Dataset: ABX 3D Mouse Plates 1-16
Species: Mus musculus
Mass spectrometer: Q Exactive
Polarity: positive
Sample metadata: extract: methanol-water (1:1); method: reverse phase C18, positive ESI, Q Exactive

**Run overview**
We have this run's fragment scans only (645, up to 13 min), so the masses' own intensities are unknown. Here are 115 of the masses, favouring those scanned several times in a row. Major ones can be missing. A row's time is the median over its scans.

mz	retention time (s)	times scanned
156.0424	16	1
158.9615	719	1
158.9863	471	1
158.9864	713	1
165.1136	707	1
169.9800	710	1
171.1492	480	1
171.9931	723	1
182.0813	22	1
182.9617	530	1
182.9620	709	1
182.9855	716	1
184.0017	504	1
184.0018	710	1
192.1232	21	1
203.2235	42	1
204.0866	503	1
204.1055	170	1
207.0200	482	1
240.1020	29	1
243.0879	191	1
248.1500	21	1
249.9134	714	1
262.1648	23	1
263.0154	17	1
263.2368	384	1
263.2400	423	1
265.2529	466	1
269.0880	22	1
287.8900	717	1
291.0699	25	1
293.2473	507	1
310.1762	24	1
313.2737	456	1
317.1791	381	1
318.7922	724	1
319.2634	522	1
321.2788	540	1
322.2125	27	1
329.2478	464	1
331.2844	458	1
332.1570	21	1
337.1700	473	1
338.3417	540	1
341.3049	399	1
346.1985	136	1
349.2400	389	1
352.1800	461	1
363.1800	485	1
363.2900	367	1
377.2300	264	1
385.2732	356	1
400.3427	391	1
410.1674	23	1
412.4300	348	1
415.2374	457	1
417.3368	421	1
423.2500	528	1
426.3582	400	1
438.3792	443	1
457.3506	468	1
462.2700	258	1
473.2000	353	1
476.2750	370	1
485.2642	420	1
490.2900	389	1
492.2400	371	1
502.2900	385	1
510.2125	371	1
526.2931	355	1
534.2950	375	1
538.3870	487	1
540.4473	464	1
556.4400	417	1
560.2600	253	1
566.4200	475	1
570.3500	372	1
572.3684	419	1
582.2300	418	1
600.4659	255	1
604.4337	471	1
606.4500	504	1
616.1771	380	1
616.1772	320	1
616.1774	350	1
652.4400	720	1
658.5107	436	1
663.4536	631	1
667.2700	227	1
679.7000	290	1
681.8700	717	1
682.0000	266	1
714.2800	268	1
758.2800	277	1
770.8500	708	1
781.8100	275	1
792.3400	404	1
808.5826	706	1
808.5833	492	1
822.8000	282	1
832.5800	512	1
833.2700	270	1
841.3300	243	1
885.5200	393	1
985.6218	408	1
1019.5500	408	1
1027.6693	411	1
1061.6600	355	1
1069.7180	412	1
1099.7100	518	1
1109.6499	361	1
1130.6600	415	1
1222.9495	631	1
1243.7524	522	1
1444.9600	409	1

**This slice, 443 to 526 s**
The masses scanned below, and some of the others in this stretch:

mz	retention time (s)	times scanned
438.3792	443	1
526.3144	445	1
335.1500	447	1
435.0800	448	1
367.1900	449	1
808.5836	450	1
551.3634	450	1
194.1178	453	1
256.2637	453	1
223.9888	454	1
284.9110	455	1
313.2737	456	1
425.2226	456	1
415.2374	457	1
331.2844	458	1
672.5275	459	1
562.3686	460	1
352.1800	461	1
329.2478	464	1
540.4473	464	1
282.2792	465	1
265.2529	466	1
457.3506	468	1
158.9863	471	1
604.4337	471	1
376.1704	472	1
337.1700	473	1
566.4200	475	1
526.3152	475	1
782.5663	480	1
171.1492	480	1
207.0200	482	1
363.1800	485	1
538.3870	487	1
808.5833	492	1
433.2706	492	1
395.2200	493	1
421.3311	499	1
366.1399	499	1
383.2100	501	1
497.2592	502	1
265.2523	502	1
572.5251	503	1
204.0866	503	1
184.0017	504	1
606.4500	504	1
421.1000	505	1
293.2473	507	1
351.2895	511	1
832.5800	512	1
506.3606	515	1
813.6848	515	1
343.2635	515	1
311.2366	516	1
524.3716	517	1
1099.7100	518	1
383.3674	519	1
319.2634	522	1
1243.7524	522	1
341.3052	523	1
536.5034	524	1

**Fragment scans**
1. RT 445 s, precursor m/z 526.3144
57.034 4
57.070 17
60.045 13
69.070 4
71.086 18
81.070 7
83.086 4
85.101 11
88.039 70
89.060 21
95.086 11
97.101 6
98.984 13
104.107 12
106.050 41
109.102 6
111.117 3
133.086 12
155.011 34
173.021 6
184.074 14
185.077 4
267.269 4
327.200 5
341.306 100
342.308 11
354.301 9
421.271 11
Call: Assigned ions: 341.306 C21H41O3+, 155.011 C3H8O5P+, 106.050 C3H8NO3+, 88.039 C3H6NO2+. Tentatively the lipid LPS 18:0 (C24H48NO9P, [M+H]+). Estimated probability 0.92.

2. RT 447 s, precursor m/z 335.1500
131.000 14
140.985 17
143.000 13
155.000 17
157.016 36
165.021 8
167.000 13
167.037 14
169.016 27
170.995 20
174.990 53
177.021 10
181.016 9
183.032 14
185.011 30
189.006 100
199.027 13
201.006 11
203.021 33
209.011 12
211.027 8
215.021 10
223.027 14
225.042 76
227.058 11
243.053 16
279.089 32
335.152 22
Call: Reads as nickel adduct ion (NiC16H27N3O+). Estimated probability 0.84.

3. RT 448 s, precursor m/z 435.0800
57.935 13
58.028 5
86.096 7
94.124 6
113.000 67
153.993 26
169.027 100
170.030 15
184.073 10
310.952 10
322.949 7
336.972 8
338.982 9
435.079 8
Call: Low-mass fragments fit 86.096 C5H12N+. Formula candidates: C15H20N2O11P+ 0.20.

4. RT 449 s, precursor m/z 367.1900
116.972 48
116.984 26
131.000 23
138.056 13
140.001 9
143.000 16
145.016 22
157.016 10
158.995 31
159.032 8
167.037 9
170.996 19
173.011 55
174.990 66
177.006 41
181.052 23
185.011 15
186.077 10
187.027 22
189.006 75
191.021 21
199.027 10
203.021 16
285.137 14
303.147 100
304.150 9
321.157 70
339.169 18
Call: Low-mass fragments fit 138.056 C7H8NO2+.

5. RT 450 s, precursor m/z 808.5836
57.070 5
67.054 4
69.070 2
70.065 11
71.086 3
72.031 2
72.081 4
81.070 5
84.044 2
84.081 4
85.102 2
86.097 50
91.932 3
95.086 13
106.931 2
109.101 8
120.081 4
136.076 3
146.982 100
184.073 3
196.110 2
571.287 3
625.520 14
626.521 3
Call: Assigned product ions: 146.982 C2H5NaO4P+, 86.097 C5H12N+. Tentatively the lipid PC 36:2 (C44H84NO8P, [M+Na]+). Estimated probability 0.54.

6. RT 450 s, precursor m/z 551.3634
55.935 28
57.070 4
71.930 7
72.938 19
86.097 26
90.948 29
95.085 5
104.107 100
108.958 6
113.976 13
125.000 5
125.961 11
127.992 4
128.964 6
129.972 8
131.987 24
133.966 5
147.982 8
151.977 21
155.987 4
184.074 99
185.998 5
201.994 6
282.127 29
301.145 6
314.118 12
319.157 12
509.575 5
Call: Low-mass fragments fit 104.107 C5H14NO+, 95.085 C7H11+, 86.097 C5H12N+. Possible markers: 104.107 (choline).

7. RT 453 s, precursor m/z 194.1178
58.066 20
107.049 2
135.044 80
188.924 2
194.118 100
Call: Mass differences fit C3H9N to 135.044. Fragments: 135.044 C8H7O2+, 58.066 C3H8N+. [M]+ of C11H16NO2; best candidate, uncertain: (4-carboxyphenyl)methyl-trimethylazanium, C[N+](C)(C)Cc1ccc(C(=O)O)cc1. Estimated probability 0.58.
Possible structures for C11H16NO2 [M]+ (probability):
(4-carboxyphenyl)methyl-trimethylazanium, C[N+](C)(C)Cc1ccc(C(=O)O)cc1 (0.58)
(3-carboxyphenyl)methyl-trimethylazanium, C[N+](C)(C)Cc1cccc(C(=O)O)c1 (0.06)
something else (0.36)

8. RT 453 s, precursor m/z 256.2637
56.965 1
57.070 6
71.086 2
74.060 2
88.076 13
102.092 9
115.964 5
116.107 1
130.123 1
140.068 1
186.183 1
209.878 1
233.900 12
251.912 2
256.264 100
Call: Assigned product ions: 116.107 C6H14NO+, 102.092 C5H12NO+, 88.076 C4H10NO+, 74.060 C3H8NO+, 71.086 C5H11+, 57.070 C4H9+. Likely Palmitamide, CCCCCCCCCCCCCCCC(N)=O or a close isomer (C16H33NO, [M+H]+). Estimated probability 0.74. Likely class: Fatty Acyls.

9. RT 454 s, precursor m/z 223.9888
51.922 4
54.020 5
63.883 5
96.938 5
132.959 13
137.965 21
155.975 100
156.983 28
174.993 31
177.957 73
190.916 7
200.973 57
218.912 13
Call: Likely inorganic or metal-containing ion. Estimated probability 0.80.

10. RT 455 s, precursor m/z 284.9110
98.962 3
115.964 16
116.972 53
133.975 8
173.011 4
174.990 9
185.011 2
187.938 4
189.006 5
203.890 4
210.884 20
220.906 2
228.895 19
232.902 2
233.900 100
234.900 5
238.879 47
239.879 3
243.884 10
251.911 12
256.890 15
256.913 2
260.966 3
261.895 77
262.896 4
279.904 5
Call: Likely inorganic or metal-containing ion. Estimated probability 0.80.

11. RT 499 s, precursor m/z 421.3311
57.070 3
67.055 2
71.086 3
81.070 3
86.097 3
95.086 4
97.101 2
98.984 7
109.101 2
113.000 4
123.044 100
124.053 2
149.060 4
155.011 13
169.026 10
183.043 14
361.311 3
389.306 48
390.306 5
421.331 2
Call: Fragment formulas: 389.306 C25H41O3+, 123.044 C7H7O2+. Ion C26H45O4+, likely [M+H]+ of C26H44O4; structure open. Estimated probability 0.93.

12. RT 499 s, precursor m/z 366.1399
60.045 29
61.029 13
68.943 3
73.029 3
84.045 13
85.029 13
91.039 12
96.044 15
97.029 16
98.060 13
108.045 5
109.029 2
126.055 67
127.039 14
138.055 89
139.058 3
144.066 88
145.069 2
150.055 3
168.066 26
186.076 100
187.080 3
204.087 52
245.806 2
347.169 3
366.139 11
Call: Assigned product ions: 186.076 C8H12NO4+, 144.066 C6H10NO3+, 138.055 C7H8NO2+. Composition C14H24NO10+; not identified further. Estimated probability 1.00. Likely class: Organooxygen compounds.

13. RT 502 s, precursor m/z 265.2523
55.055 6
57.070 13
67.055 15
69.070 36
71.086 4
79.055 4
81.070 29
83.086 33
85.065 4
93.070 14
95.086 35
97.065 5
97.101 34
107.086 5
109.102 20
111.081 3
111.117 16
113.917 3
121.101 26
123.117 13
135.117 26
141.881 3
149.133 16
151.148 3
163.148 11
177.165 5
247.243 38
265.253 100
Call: Fragments: 247.243 C18H31+, 69.070 C5H9+. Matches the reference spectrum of FA 18:1: C18H34O2, ion [M+H-H2O]+. The chain is known only by its carbons and double bonds. Belongs to fatty acid.

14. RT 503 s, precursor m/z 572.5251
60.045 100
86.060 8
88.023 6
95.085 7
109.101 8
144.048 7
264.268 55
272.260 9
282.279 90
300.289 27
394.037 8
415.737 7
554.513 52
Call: Peaks explained: 554.513 C34H68NO4+, 282.279 C18H36NO+, 264.268 C18H34N+, 60.045 C2H6NO+. Ion C34H70NO5+, likely [M+H]+ of C34H69NO5; structure open. Estimated probability 0.96. Likely class: Sphingolipids.

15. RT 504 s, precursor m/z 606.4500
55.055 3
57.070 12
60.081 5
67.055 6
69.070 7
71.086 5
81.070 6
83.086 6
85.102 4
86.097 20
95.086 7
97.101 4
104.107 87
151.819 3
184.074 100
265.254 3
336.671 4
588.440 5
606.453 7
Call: Assigned product ions: 184.074 C5H15NO4P+, 104.107 C5H14NO+, 86.097 C5H12N+, 57.070 C4H9+. [M+H]+ of LPC 24:1, C32H64NO7P (rule-based lipid annotation).

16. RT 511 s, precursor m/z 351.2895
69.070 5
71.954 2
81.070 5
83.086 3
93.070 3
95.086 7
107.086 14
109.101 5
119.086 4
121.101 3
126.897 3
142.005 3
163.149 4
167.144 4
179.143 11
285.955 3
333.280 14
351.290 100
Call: Fragments: 333.280 C22H37O2+, 179.143 C12H19O+, 107.086 C8H11+. Composition C22H39O3+; not identified further. Estimated probability 1.00.

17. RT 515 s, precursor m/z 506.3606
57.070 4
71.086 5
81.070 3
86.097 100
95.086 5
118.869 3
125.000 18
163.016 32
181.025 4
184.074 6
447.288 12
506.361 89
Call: Fragment formulas: 447.288 C23H44O6P+, 184.074 C5H15NO4P+, 163.016 C5H8O4P+, 125.000 C2H6O4P+, 95.086 C7H11+, 86.097 C5H12N+. Composition C26H53NO6P+; not identified further. Estimated probability 1.00. Likely class: Glycerophospholipids.

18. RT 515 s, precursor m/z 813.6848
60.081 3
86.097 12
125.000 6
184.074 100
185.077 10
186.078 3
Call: Fragments: 184.074 C5H15NO4P+, 86.097 C5H12N+. SM 42:2;O2, C47H93N2O6P, [M+H]+; sphingomyelin by its class-specific fragments.

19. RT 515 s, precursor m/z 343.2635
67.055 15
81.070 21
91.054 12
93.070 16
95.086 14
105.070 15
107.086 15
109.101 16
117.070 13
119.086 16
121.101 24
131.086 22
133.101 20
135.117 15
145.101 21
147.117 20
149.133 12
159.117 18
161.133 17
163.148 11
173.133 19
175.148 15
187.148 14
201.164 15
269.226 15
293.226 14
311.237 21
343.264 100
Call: Assigned product ions: 131.086 C10H11+, 121.101 C9H13+, 81.070 C6H9+. Composition C23H35O2+; not identified further. Estimated probability 1.00. Likely class: Fatty Acyls.

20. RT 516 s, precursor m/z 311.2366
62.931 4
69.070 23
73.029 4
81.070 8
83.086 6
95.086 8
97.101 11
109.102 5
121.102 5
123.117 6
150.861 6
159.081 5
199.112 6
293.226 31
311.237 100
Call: Peaks explained: 293.226 C22H29+, 69.070 C5H9+. Composition C22H31O+; not identified further. Estimated probability 0.96.

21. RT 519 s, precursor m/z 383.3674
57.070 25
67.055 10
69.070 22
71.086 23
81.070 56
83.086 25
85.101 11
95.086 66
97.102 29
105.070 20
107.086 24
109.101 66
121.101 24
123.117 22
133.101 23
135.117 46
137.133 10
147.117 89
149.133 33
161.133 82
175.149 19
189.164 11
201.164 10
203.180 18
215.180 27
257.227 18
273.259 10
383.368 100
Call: Assigned product ions: 161.133 C12H17+, 147.117 C11H15+, 109.101 C8H13+, 95.086 C7H11+. Composition C28H47+; not identified further. Estimated probability 1.00. Likely class: Steroids and steroid derivatives.
Possible structures (probability):
Campesterol, CC(C)C(C)CCC(C)C1CCC2C3CC=C4CC(O)CCC4(C)C3CCC12C as [M+H-H2O]+ (0.26)
6alpha-hydroxycampestanol, CC(C)C(C)CCC(C)C1CCC2C3CC(O)C4CC(O)CCC4(C)C3CCC12C as [M+H-2H2O]+ (0.04)
something else (0.70)

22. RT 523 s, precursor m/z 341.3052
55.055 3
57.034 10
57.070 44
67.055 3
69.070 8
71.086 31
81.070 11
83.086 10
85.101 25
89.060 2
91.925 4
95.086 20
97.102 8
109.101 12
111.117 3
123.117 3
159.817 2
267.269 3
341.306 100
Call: Assigned product ions: 109.101 C8H13+, 95.086 C7H11+, 85.101 C6H13+, 81.070 C6H9+, 71.086 C5H11+, 57.070 C4H9+. Composition C21H41O3+; not identified further. Estimated probability 1.00. Likely class: Glycerolipids.

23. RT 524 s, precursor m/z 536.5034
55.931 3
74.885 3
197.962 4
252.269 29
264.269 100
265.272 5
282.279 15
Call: Assigned ions: 282.279 C18H36NO+, 264.269 C18H34N+, 252.269 C17H34N+. Cer 18:1;O2/16:1, C34H65NO3, [M+H]+; ceramide by its class-specific fragments. Double-bond positions are not determined.

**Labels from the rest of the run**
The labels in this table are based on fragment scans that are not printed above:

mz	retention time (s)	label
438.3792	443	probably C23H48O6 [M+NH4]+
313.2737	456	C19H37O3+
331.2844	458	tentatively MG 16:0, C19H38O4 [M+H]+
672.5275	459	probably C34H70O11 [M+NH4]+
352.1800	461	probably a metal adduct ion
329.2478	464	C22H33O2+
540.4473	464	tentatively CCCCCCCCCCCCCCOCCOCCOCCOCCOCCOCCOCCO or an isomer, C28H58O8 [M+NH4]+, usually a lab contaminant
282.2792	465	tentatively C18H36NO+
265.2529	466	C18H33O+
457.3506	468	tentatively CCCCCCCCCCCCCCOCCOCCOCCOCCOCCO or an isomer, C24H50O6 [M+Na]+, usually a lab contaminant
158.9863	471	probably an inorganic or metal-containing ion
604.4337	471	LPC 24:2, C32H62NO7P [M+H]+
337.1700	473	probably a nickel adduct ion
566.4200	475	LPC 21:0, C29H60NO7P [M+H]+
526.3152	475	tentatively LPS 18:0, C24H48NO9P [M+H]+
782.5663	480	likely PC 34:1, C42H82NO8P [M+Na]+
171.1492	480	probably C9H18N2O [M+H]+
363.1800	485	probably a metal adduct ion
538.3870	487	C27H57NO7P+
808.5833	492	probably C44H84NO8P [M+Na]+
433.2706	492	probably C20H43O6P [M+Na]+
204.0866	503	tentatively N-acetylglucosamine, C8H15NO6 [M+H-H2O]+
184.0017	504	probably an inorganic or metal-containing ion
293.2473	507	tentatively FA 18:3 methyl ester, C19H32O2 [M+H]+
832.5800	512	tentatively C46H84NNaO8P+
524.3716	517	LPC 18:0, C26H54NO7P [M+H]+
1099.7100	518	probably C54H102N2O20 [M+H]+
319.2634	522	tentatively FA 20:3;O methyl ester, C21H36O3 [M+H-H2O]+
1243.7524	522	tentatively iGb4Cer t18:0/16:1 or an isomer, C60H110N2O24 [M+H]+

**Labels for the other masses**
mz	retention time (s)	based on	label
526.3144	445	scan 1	tentatively LPS 18:0, C24H48NO9P [M+H]+
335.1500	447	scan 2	probably a nickel adduct ion
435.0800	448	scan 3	unknown
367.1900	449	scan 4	unknown
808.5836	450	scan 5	tentatively PC 36:2, C44H84NO8P [M+Na]+
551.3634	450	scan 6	unknown
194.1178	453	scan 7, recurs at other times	tentatively (4-carboxyphenyl)methyl-trimethylazanium, C11H16NO2 [M]+, usually a lab contaminant (perhaps background, or a peak's tail)
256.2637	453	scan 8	likely Palmitamide or an isomer, C16H33NO [M+H]+, usually a lab contaminant
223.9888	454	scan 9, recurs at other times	probably an inorganic or metal-containing ion (perhaps background, or a peak's tail)
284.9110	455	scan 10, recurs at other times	probably an inorganic or metal-containing ion (perhaps background, or a peak's tail)
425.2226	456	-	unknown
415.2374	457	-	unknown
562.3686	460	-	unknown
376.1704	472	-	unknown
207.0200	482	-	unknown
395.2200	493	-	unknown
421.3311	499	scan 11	probably C26H44O4 [M+H]+
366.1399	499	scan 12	C14H24NO10+
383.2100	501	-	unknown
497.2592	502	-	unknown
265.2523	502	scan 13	putatively FA 18:1, C18H34O2 [M+H-H2O]+
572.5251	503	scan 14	probably C34H69NO5 [M+H]+
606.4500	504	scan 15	LPC 24:1, C32H64NO7P [M+H]+
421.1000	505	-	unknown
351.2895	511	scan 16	C22H39O3+
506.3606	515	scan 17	C26H53NO6P+
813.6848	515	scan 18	SM 42:2;O2, C47H93N2O6P [M+H]+
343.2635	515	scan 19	C23H35O2+
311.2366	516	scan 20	C22H31O+
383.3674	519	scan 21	C28H47+
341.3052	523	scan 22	C21H41O3+
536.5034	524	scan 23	Cer 18:1;O2/16:1, C34H65NO3 [M+H]+